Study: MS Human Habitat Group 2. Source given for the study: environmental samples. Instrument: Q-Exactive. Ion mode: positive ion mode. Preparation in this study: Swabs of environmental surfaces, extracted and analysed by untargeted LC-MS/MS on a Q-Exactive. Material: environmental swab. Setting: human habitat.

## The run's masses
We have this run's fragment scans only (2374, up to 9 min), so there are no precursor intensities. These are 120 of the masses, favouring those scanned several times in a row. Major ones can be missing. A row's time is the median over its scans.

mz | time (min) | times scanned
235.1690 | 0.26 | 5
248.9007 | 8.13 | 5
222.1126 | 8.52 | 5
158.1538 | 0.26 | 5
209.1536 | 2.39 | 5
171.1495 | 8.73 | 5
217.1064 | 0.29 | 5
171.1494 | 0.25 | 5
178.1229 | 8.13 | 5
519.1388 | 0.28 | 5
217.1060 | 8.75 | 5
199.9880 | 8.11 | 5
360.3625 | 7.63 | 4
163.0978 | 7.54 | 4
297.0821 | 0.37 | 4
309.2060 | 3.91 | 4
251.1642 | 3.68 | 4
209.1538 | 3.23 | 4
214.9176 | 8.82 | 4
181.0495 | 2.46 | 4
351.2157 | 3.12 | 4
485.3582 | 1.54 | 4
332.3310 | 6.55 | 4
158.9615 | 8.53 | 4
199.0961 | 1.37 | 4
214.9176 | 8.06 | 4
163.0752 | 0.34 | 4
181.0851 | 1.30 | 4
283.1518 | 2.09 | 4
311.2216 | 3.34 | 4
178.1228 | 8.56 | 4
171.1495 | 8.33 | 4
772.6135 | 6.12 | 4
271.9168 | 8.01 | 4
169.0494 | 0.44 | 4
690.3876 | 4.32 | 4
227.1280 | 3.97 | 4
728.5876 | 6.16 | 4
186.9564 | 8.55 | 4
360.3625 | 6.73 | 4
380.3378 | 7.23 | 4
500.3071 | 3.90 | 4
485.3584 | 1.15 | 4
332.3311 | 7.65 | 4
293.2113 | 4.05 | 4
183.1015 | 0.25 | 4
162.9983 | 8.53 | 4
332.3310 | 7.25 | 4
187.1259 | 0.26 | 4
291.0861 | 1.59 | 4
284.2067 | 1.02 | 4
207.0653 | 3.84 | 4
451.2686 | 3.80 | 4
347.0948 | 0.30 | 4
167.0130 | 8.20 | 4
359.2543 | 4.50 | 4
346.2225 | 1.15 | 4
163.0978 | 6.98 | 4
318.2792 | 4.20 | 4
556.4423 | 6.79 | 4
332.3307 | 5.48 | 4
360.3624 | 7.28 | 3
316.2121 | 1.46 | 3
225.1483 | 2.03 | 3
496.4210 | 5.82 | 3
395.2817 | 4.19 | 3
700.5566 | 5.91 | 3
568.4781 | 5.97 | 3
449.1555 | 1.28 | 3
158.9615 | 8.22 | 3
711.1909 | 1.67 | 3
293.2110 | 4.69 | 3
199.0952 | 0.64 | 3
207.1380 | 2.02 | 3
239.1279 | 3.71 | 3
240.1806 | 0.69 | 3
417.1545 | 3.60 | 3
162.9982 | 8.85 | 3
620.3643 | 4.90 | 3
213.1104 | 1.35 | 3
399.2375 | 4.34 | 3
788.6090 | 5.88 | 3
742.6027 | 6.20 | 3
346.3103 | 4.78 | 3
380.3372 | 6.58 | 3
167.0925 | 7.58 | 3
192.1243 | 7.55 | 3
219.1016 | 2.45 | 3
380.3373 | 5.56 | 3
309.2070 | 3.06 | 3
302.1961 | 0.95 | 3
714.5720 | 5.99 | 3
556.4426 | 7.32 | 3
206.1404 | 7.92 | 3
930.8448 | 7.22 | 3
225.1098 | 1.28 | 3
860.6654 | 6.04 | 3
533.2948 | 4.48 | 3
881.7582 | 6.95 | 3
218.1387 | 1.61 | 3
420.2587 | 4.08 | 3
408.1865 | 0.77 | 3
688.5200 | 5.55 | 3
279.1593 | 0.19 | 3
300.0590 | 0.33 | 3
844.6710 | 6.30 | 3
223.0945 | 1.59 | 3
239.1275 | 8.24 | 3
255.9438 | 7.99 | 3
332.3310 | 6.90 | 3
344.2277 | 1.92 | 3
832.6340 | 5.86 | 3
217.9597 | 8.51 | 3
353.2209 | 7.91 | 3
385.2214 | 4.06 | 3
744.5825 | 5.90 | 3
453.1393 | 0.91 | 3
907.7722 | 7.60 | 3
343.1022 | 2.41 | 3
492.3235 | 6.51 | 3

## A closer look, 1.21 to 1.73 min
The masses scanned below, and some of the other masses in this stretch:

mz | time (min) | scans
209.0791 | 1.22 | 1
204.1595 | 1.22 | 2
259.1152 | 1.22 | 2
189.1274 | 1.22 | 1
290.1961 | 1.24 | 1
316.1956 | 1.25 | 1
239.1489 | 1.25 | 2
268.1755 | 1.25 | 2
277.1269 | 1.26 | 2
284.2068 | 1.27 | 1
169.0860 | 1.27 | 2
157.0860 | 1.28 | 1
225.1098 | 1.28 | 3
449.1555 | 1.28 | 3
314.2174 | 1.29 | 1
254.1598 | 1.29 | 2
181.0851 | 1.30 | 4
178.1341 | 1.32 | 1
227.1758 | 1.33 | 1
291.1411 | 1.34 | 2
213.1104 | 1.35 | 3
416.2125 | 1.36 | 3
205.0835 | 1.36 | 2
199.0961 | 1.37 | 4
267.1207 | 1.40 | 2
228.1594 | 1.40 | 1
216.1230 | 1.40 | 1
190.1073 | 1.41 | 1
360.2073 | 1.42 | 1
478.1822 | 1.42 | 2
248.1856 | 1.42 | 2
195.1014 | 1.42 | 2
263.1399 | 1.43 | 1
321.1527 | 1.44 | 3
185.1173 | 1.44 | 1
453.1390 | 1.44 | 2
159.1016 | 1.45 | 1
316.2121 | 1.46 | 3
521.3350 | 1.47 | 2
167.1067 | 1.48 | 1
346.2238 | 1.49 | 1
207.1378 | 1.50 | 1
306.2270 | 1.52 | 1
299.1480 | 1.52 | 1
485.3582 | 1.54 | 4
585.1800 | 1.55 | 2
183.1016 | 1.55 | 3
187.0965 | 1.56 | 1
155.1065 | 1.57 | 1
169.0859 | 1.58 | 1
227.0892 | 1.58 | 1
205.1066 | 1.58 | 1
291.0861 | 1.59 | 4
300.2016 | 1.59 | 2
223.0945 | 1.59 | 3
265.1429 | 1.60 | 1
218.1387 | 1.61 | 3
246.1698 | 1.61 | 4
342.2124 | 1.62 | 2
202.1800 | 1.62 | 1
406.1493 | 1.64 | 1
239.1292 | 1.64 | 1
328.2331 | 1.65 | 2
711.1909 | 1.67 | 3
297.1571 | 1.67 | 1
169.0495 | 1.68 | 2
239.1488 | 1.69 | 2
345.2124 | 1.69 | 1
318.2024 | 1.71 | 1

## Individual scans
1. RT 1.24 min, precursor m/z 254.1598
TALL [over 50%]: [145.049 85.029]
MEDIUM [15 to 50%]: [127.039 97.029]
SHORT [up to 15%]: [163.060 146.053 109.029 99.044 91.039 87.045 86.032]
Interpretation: Ion C10H24NO6+, likely [M+NH4]+ of C10H20O6; structure open.
Ranked candidates for C10H20O6 [M+NH4]+: Butyl-a-glucopyranoside, CCCCOC1OC(CO)C(O)C(O)C1O, p=0.29; 2-butan-2-yloxy-6-(hydroxymethyl)oxane-3,4,5-triol, CCC(C)OC1OC(CO)C(O)C(O)C1O, p=0.09; 2-(hydroxymethyl)-6-(2-methylpropoxy)oxane-3,4,5-triol, CC(C)COC1OC(CO)C(O)C(O)C1O, p=0.07; n-butyl-beta-d-fructopyranoside, CCCCOC1(CO)OCC(O)C(O)C1O, p=0.03; other, p=0.52
Fragment ions: 127.039: C6H7O3+; 109.029: C6H5O2+; 99.044: C5H7O2+; 97.029: C5H5O2+; 91.039: C3H7O3+; 87.045: C4H7O2+; 85.029: C4H5O2+

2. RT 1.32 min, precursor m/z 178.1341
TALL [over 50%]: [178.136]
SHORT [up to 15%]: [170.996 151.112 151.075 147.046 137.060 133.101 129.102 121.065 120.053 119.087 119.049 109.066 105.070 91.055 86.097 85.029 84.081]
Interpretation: Small ions: 151.112 C10H15O+, 121.065 C8H9O+, 105.070 C8H9+, 91.055 C7H7+, 86.097 C5H12N+, 84.081 C5H10N+. Commonly read as 91.055 (benzyl or tropylium), 86.097 (leucine or isoleucine immonium), 84.081 (lysine or pipecolate immonium), though other structures fit.

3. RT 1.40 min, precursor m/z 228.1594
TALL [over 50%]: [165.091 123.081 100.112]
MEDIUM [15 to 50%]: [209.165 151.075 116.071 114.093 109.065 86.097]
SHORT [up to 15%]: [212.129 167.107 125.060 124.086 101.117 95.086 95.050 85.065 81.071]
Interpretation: The ion is C12H22NO3+.
Fragment ions: 212.129: C11H18NO3+ loss of CH4; 167.107: C10H15O2+ loss of C2H7NO; 165.091: C10H13O2+; 151.075: C9H11O2+; 125.060: C7H9O2+; 123.081: C8H11O+; 116.071: C5H10NO2+; 109.065: C7H9O+; 100.112: C6H14N+; 95.086: C7H11+; 95.050: C6H7O+; 86.097: C5H12N+; 85.065: C5H9O+; 81.071: C6H9+

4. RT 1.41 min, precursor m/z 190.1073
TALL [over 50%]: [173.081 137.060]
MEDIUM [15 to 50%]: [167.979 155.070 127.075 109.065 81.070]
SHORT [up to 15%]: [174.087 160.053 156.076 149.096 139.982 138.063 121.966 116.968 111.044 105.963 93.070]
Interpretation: Ion C8H16NO4+, likely [M+NH4]+ of C8H12O4; structure open.
Fragment ions: 173.081: C8H13O4+ loss of NH3; 155.070: C8H11O3+ loss of H2O + NH3; 137.060: C8H9O2+ loss of 2 H2O + NH3; 127.075: C7H11O2+ loss of CH5NO2; 111.044: C6H7O2+; 109.065: C7H9O+; 93.070: C7H9+; 81.070: C6H9+

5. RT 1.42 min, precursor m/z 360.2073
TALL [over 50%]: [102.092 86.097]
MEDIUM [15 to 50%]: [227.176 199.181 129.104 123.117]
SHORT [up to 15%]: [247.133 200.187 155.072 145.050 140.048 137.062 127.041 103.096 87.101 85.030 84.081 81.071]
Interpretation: Small ions: 145.050 C6H9O4+, 123.117 C9H15+, 102.092 C5H12NO+, 86.097 C5H12N+, 84.081 C5H10N+. Commonly read as 86.097 (leucine or isoleucine immonium), though other structures fit.

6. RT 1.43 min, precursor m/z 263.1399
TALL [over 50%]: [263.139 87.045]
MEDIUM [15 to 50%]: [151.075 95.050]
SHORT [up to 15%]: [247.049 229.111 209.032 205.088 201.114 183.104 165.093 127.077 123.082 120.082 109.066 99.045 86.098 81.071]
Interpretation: Ion formula probably C14H19N2O3+. A better scan would help confirm this.
Fragment ions: 263.139: C14H19N2O3+ (precursor); 229.111: C14H15NO2+•; 201.114: C13H15NO+•; 183.104: C13H13N+•; 151.075: C9H11O2+; 95.050: C6H7O+; 87.045: C4H7O2+

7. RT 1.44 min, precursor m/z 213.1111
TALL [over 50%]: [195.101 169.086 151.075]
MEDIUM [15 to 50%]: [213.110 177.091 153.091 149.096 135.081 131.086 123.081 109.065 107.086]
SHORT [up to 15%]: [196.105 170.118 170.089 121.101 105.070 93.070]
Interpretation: Ion C11H17O4+, likely [M+H]+ of C11H16O4; structure open. A better scan would help confirm this.
Ranked candidates for C11H16O4 [M+H]+: Piterrione D, CC(=O)CCC1=C(CC(C)O)C(=O)OC1, p=0.11; 6,7-dihydroxy-2-propyl-2,4-octadien-4-olide, CCCC1=CC(=CC(O)C(C)O)OC1=O, p=0.03; other, p=0.86
Fragment ions: 195.101: C11H15O3+ loss of H2O; 177.091: C11H13O2+ loss of 2 H2O; 169.086: C9H13O3+ loss of C2H4O; 153.091: C9H13O2+ loss of C2H4O2; 151.075: C9H11O2+ loss of C2H6O2; 149.096: C10H13O+ loss of CH2O2 + H2O; 135.081: C9H11O+ loss of C2H6O3; 131.086: C10H11+; 123.081: C8H11O+ loss of C3H6O3; 121.101: C9H13+ loss of C2H4O4; 109.065: C7H9O+; 107.086: C8H11+; 105.070: C8H9+; 93.070: C7H9+

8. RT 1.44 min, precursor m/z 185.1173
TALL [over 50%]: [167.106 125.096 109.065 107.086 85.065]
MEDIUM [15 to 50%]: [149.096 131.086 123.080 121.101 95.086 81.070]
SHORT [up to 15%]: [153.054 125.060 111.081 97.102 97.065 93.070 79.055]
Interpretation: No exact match. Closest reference: 6-[(2Z)-pent-2-en-1-yl]oxan-2-one, CCC=CCC1CCCC(=O)O1 ([M+H]+ 169.1223), shifted by +15.9949 (+O). Formula C10H16O3, [M+H]+. Treat the relationship as a lead only.
Fragment ions: 167.106: C10H15O2+ loss of H2O; 149.096: C10H13O+ loss of 2 H2O; 125.096: C8H13O+ loss of C2H4O2; 125.060: C7H9O2+ loss of C3H8O; 123.080: C8H11O+ loss of C2H6O2; 111.081: C7H11O+ loss of C3H6O2; 109.065: C7H9O+ loss of C3H8O2; 107.086: C8H11+ loss of C2H6O3; 97.102: C7H13+ loss of C3H4O3; 97.065: C6H9O+ loss of C4H8O2; 95.086: C7H11+ loss of C3H6O3; 93.070: C7H9+ loss of C3H8O3; 85.065: C5H9O+; 81.070: C6H9+; 79.055: C6H7+

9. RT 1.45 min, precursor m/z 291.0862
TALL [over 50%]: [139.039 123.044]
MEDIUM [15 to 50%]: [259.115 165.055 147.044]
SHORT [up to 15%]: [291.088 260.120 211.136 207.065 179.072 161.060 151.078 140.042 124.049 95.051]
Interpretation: Likely epicatechin, Oc1cc(O)c2c(c1)OC(c1ccc(O)c(O)c1)C(O)C2 (C15H14O6, [M+H]+). Class: Flavonoids.
Ranked candidates for C15H14O6 [M+H]+: epicatechin, Oc1cc(O)c2c(c1)OC(c1ccc(O)c(O)c1)C(O)C2, p=0.82; Oc1cc(O)c(CC2OC2c2ccc(O)c(O)c2)c(O)c1, p=0.03; other, p=0.15
Fragment ions: 291.088: C15H15O6+ (precursor); 207.065: C11H11O4+ loss of C4H4O2; 165.055: C9H9O3+; 161.060: C10H9O2+; 147.044: C9H7O2+; 139.039: C7H7O3+; 123.044: C7H7O2+

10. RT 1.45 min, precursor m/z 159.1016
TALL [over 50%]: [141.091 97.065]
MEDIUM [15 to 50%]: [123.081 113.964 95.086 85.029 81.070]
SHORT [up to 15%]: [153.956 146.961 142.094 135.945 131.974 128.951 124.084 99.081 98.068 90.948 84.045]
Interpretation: Ion C8H15O3+, likely [M+H]+ of C8H14O3; structure open.
Fragment ions: 141.091: C8H13O2+ loss of H2O; 123.081: C8H11O+ loss of 2 H2O; 99.081: C6H11O+ loss of C2H4O2; 97.065: C6H9O+ loss of C2H6O2; 95.086: C7H11+ loss of CH2O2 + H2O; 85.029: C4H5O2+ loss of C4H10O; 81.070: C6H9+ loss of C2H6O3

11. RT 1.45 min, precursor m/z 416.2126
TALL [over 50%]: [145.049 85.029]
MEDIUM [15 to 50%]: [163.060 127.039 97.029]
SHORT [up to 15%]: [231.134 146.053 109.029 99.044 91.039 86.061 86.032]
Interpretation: Tentatively CCCCOC1OC(CO)C(OC2OC(CO)C(O)C(O)C2O)C(O)C1O or a related isomer (C16H30O11, [M+NH4]+).
Ranked candidates for C16H30O11 [M+NH4]+: CCCCOC1OC(CO)C(OC2OC(CO)C(O)C(O)C2O)C(O)C1O, p=0.34; other, p=0.66
Fragment ions: 163.060: C6H11O5+; 145.049: C6H9O4+; 127.039: C6H7O3+; 109.029: C6H5O2+; 99.044: C5H7O2+; 97.029: C5H5O2+; 91.039: C3H7O3+; 85.029: C4H5O2+

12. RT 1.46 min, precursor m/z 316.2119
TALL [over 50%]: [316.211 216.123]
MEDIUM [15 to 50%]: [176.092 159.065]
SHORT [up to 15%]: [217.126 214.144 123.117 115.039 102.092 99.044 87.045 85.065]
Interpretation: [M+H]+ of C16H29NO5; best candidate, uncertain: COC(=O)CCC(=O)OCCN1C(C)(C)CC(O)CC1(C)C.
Ranked candidates for C16H29NO5 [M+H]+: COC(=O)CCC(=O)OCCN1C(C)(C)CC(O)CC1(C)C, p=0.64; C=C(CC(=O)OC)OOCCN1C(C)(C)CC(O)CC1(C)C, p=0.06; COC(=O)CCC(=O)OCCN1C(C)(C)CCC(O)C1(C)C, p=0.03; other, p=0.27
Fragment ions: 316.211: C16H30NO5+ (precursor); 216.123: C10H18NO4+; 214.144: C11H20NO3+; 176.092: C7H14NO4+; 159.065: C7H11O4+; 123.117: C9H15+; 115.039: C5H7O3+; 102.092: C5H12NO+; 99.044: C5H7O2+; 87.045: C4H7O2+; 85.065: C5H9O+

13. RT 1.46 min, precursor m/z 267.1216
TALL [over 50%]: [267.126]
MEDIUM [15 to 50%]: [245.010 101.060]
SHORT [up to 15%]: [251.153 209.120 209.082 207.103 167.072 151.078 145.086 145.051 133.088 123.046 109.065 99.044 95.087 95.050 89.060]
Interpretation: Small ions: 109.065 C7H9O+, 101.060 C5H9O2+, 99.044 C5H7O2+, 89.060 C4H9O2+. Commonly read as 89.060 (polyethylene glycol unit), though other structures fit.

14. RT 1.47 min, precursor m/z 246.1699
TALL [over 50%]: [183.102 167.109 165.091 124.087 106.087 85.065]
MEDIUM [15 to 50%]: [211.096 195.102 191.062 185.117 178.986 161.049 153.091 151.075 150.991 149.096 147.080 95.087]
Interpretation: Ion formula probably C12H24NO4+.

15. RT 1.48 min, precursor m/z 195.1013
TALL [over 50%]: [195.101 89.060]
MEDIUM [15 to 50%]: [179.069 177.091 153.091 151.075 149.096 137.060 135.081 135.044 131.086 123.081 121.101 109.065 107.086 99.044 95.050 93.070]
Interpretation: The ion is best explained as C11H15O3+.
Fragment ions: 195.101: C11H15O3+ (precursor); 177.091: C11H13O2+ loss of H2O; 153.091: C9H13O2+ loss of C2H2O; 151.075: C9H11O2+ loss of C2H4O; 149.096: C10H13O+ loss of CH2O2; 137.060: C8H9O2+ loss of C3H6O; 135.081: C9H11O+ loss of C2H4O2; 135.044: C8H7O2+ loss of C3H8O; 131.086: C10H11+ loss of CH2O2 + H2O; 123.081: C8H11O+ loss of C3H4O2; 121.101: C9H13+ loss of C2H2O3; 109.065: C7H9O+ loss of C4H6O2; 107.086: C8H11+ loss of C3H4O3; 99.044: C5H7O2+ loss of C6H8O; 95.050: C6H7O+; 93.070: C7H9+

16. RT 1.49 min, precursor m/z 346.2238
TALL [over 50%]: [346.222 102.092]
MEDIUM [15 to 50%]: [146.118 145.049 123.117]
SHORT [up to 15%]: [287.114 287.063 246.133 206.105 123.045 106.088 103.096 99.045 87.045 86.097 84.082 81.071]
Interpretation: Ion C17H32NO6+, likely [M+H]+ of C17H31NO6; structure open.
Ranked candidates for C17H31NO6 [M+H]+: CC1(C)CC(O)CC(C)(C)N1CCOCCOC(=O)CCC(=O)O (in silico), p=0.15; other, p=0.85
Fragment ions: 346.222: C17H32NO6+ (precursor); 246.133: C11H20NO5+; 146.118: C7H16NO2+; 145.049: C6H9O4+; 123.117: C9H15+; 123.045: C7H7O2+; 102.092: C5H12NO+; 99.045: C5H7O2+; 86.097: C5H12N+

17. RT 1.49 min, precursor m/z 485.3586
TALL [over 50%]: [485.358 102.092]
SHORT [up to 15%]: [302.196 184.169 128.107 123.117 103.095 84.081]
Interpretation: Likely CC1(C)CC(OC(=O)CCC(=O)OC2CC(C)(C)N(CCO)C(C)(C)C2)CC(C)(C)N1CCO (C26H48N2O6, [M+H]+). Class: Piperidines.
Ranked candidates for C26H48N2O6 [M+H]+: CC1(C)CC(OC(=O)CCC(=O)OC2CC(C)(C)N(CCO)C(C)(C)C2)CC(C)(C)N1CCO, p=0.72; CCON1C(C)(C)CC(OC(=O)CCC(=O)OC2CC(C)(C)N(OCC)C(C)(C)C2)CC1(C)C, p=0.04; other, p=0.24
Fragment ions: 485.358: C26H49N2O6+ (precursor); 302.196: C15H28NO5+ (piece *OC(=O)CCC(=O)OC1CC(C)(C)N(CCO)C(C)(C)C1); 184.169: C11H22NO+ (piece *C1CC(C)(C)N(CCO)C(C)(C)C1); 128.107: C7H14NO+; 123.117: C9H15+; 102.092: C5H12NO+; 84.081: C5H10N+ tetrahydropyridinium (piperidine type)

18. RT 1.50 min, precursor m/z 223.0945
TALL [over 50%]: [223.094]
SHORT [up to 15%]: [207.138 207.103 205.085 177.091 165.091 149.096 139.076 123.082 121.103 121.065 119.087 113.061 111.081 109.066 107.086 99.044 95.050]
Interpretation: The ion is C10H16NaO4+. A better scan would help confirm this.

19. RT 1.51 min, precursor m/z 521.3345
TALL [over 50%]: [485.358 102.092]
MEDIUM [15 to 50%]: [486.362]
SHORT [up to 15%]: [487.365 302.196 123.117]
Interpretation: Mass differences fit HCl to 485.358. Small ions: 102.092 C5H12NO+.

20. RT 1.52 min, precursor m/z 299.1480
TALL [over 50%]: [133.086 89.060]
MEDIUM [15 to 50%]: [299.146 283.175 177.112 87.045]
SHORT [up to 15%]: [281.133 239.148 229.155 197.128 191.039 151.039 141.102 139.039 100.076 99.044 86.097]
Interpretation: Likely Coumaroyl agmatine, NC(N)=NCCCCNC(=O)C=Cc1ccc(O)cc1 or a close isomer (C14H20N4O2, [M+Na]+). Class: Cinnamic acids and derivatives. This ion alone may not settle the call.
Fragment ions: 299.146: C14H20N4NaO2+ (precursor); 197.128: C10H17N2O2+; 141.102: C7H13N2O+; 100.076: C5H10NO+; 99.044: C5H7O2+; 87.045: C4H7O2+; 86.097: C5H12N+

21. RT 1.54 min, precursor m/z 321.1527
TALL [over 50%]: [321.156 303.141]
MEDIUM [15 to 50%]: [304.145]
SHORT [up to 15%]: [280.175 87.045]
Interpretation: No confident match or formula.

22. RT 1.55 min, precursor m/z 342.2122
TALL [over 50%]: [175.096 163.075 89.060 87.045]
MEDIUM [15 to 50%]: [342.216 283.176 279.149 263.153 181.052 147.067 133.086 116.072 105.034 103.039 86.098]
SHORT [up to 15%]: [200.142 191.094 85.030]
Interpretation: Ion formula probably C14H32NO8+.
Fragment ions: 342.216: C14H32NO8+ (precursor); 283.176: C12H27O7+ loss of C2H5NO; 175.096: C8H15O4+; 163.075: C10H11O2+; 105.034: C7H5O+; 103.039: C4H7O3+; 89.060: C4H9O2+; 87.045: C4H7O2+

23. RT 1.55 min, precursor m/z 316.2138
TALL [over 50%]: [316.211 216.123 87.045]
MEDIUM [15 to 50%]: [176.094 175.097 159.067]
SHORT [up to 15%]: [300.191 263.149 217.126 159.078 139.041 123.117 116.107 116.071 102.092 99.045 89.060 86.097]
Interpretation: Small ions: 123.117 C9H15+, 116.107 C6H14NO+, 116.071 C5H10NO2+, 102.092 C5H12NO+, 99.045 C5H7O2+, 89.060 C4H9O2+, 87.045 C4H7O2+, 86.097 C5H12N+.

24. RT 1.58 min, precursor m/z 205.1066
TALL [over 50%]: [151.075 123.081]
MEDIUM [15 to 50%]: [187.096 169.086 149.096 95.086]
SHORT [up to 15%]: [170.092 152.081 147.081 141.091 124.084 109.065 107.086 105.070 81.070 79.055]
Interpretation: Ion C9H17O5+, likely [M+H]+ of C9H16O5; structure open.
Fragment ions: 187.096: C9H15O4+ loss of H2O; 169.086: C9H13O3+ loss of 2 H2O; 151.075: C9H11O2+ loss of 3 H2O; 141.091: C8H13O2+ loss of CH2O2 + H2O; 123.081: C8H11O+; 109.065: C7H9O+; 107.086: C8H11+; 105.070: C8H9+; 95.086: C7H11+; 81.070: C6H9+; 79.055: C6H7+

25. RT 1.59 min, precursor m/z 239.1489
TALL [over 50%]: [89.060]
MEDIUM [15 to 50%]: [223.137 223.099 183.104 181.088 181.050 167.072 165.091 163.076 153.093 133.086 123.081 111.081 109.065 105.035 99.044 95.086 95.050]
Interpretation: Ion formula probably C10H23O6+.

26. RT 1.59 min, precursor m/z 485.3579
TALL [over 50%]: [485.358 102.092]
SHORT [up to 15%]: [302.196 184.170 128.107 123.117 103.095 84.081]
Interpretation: Likely CC1(C)CC(OC(=O)CCC(=O)OC2CC(C)(C)N(CCO)C(C)(C)C2)CC(C)(C)N1CCO (C26H48N2O6, [M+H]+). Class: Piperidines.
Ranked candidates for C26H48N2O6 [M+H]+: CC1(C)CC(OC(=O)CCC(=O)OC2CC(C)(C)N(CCO)C(C)(C)C2)CC(C)(C)N1CCO, p=0.72; CCON1C(C)(C)CC(OC(=O)CCC(=O)OC2CC(C)(C)N(OCC)C(C)(C)C2)CC1(C)C, p=0.04; other, p=0.24
Fragment ions: 485.358: C26H49N2O6+ (precursor); 302.196: C15H28NO5+ (piece *OC(=O)CCC(=O)OC1CC(C)(C)N(CCO)C(C)(C)C1); 184.170: C11H22NO+ (piece *C1CC(C)(C)N(CCO)C(C)(C)C1); 128.107: C7H14NO+; 123.117: C9H15+; 102.092: C5H12NO+; 84.081: C5H10N+ tetrahydropyridinium (piperidine type)

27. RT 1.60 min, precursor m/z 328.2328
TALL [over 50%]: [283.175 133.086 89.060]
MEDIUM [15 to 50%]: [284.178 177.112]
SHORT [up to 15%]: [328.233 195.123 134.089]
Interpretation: [M+NH4]+ of C14H30O7; best candidate, uncertain: CCOCCOCCOCCOCCOCCOCCO. Class: Organooxygen compounds.
Ranked candidates for C14H30O7 [M+NH4]+: CCOCCOCCOCCOCCOCCOCCO, p=0.62; other, p=0.38
Fragment ions: 328.233: C14H34NO7+ (precursor); 283.175: C12H27O7+ loss of C2H7N; 195.123: C8H19O5+; 177.112: C8H17O4+; 89.060: C4H9O2+

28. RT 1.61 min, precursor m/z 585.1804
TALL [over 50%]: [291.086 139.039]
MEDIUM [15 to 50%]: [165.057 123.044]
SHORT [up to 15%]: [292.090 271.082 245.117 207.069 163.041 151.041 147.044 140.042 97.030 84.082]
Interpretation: Ion C26H33O15+, likely [M+H]+ of C26H32O15; structure open. Class: Flavonoids.
Fragment ions: 291.086: C15H15O6+; 271.082: C12H15O7+; 245.117: C15H17O3+; 147.044: C9H7O2+; 139.039: C7H7O3+; 123.044: C7H7O2+

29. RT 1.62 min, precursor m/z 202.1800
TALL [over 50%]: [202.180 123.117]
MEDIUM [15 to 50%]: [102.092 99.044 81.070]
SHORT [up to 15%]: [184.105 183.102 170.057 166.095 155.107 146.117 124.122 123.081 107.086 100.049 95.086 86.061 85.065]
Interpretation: The ion is C11H24NO2+.
Fragment ions: 202.180: C11H24NO2+ (precursor); 123.117: C9H15+; 107.086: C8H11+; 99.044: C5H7O2+; 95.086: C7H11+; 85.065: C5H9O+; 81.070: C6H9+

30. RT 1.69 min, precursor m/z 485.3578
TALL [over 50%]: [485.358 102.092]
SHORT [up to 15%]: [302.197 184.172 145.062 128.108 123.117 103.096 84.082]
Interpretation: Small ions: 123.117 C9H15+, 102.092 C5H12NO+. Candidate ion formulas, none certain: C26H49N2O6+, score 0.14.

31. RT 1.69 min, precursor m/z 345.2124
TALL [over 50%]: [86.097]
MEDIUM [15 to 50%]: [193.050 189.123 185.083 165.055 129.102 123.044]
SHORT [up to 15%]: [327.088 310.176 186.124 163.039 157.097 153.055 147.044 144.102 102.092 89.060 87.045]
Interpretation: Small ions: 157.097 C7H13N2O2+, 144.102 C7H14NO2+, 129.102 C6H13N2O+, 123.044 C7H7O2+, 102.092 C5H12NO+, 89.060 C4H9O2+, 87.045 C4H7O2+, 86.097 C5H12N+. Commonly read as 86.097 (leucine or isoleucine immonium), though other structures fit. Candidate ion formulas, none certain: C15H29N4O5+, score 0.09.

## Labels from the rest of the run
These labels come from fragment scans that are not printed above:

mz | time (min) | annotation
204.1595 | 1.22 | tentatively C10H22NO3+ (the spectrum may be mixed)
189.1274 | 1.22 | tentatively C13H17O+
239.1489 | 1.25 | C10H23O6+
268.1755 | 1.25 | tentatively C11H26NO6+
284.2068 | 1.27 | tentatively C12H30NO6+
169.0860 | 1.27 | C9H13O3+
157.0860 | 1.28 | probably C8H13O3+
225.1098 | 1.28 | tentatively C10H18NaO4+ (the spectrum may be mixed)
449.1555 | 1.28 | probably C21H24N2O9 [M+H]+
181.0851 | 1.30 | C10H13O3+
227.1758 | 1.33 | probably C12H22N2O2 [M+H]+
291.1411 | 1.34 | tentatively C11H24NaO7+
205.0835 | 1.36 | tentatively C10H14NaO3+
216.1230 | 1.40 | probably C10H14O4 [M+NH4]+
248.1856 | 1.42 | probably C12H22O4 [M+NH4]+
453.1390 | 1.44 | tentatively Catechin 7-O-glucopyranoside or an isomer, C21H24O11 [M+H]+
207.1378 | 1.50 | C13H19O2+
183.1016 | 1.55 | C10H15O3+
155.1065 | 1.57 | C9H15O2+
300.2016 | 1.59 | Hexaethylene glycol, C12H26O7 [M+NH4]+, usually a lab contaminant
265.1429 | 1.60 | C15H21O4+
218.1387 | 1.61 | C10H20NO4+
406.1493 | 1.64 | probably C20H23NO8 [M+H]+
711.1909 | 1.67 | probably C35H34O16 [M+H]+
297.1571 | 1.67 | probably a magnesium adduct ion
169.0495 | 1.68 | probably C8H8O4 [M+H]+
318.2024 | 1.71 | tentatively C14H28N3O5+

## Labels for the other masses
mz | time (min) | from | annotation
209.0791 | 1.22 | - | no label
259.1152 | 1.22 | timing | probably [M+Na]+ of the molecule that gives 254.1598 (C10H20O6)
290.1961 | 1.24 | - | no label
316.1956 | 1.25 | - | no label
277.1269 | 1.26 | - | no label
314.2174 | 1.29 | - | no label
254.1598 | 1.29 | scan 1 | probably C10H20O6 [M+NH4]+
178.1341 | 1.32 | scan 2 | no label
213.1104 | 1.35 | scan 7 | probably C11H16O4 [M+H]+
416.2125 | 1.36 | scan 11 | tentatively CCCCOC1OC(CO)C(OC2OC(CO)C(O)C(O)C2O)C(O)C1O or an isomer, C16H30O11 [M+NH4]+
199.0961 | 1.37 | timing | probably [M+H]+ of the molecule that gives 216.1230 (C10H14O4)
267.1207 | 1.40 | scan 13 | no label
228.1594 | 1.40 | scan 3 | C12H22NO3+
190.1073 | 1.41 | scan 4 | probably C8H12O4 [M+NH4]+
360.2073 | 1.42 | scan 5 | no label
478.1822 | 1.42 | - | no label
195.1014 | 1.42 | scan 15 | C11H15O3+
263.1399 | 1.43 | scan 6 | tentatively C14H19N2O3+
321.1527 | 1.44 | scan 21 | no label
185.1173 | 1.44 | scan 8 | probably C10H16O3 [M+H]+
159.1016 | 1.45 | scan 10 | probably C8H14O3 [M+H]+
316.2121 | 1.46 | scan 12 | tentatively COC(=O)CCC(=O)OCCN1C(C)(C)CC(O)CC1(C)C, C16H29NO5 [M+H]+, usually a lab contaminant
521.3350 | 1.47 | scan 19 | no label
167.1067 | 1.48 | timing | probably [M+H-H2O]+ of the molecule that gives 185.1173 (C10H16O3)
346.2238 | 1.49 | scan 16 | probably C17H31NO6 [M+H]+
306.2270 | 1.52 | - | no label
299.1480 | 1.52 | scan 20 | likely Coumaroyl agmatine or an isomer, C14H20N4O2 [M+Na]+
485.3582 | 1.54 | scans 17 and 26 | likely CC1(C)CC(OC(=O)CCC(=O)OC2CC(C)(C)N(CCO)C(C)(C)C2)CC(C)(C)N1CCO, C26H48N2O6 [M+H]+, usually a lab contaminant
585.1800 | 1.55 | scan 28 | probably C26H32O15 [M+H]+
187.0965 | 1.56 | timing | probably [M+H-H2O]+ of the molecule that gives 205.1066 (C9H16O5)
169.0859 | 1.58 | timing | probably [M+H-2H2O]+ of the molecule that gives 205.1066 (C9H16O5)
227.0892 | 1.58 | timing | probably [M+Na]+ of the molecule that gives 205.1066 (C9H16O5)
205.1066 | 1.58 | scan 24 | probably C9H16O5 [M+H]+
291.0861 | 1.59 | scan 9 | likely epicatechin, C15H14O6 [M+H]+
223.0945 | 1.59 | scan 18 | probably C10H16NaO4+
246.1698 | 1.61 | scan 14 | tentatively C12H24NO4+
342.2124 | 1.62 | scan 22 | tentatively C14H32NO8+
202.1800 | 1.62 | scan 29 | C11H24NO2+
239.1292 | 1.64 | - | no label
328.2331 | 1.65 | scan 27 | tentatively CCOCCOCCOCCOCCOCCOCCO, C14H30O7 [M+NH4]+, usually a lab contaminant
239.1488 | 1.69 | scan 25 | tentatively C10H23O6+, in a PEG-type series, so probably a contaminant
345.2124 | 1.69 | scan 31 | no label

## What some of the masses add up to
- At 1.29 min, 2 masses probably come from one molecule, C10H20O6: 254.1598 [M+NH4]+ and 259.1152 [M+Na]+.
- At 1.40 min, 2 masses probably come from one molecule, C10H14O4: 216.1230 [M+NH4]+ and 199.0961 [M+H]+.
- At 1.44 min, 2 masses probably come from one molecule, C10H16O3: 185.1173 [M+H]+ and 167.1067 [M+H-H2O]+.
- At 1.58 min, 4 masses probably come from one molecule, C9H16O5: 205.1066 [M+H]+, 227.0892 [M+Na]+, 187.0965 [M+H-H2O]+ and 169.0859 [M+H-2H2O]+.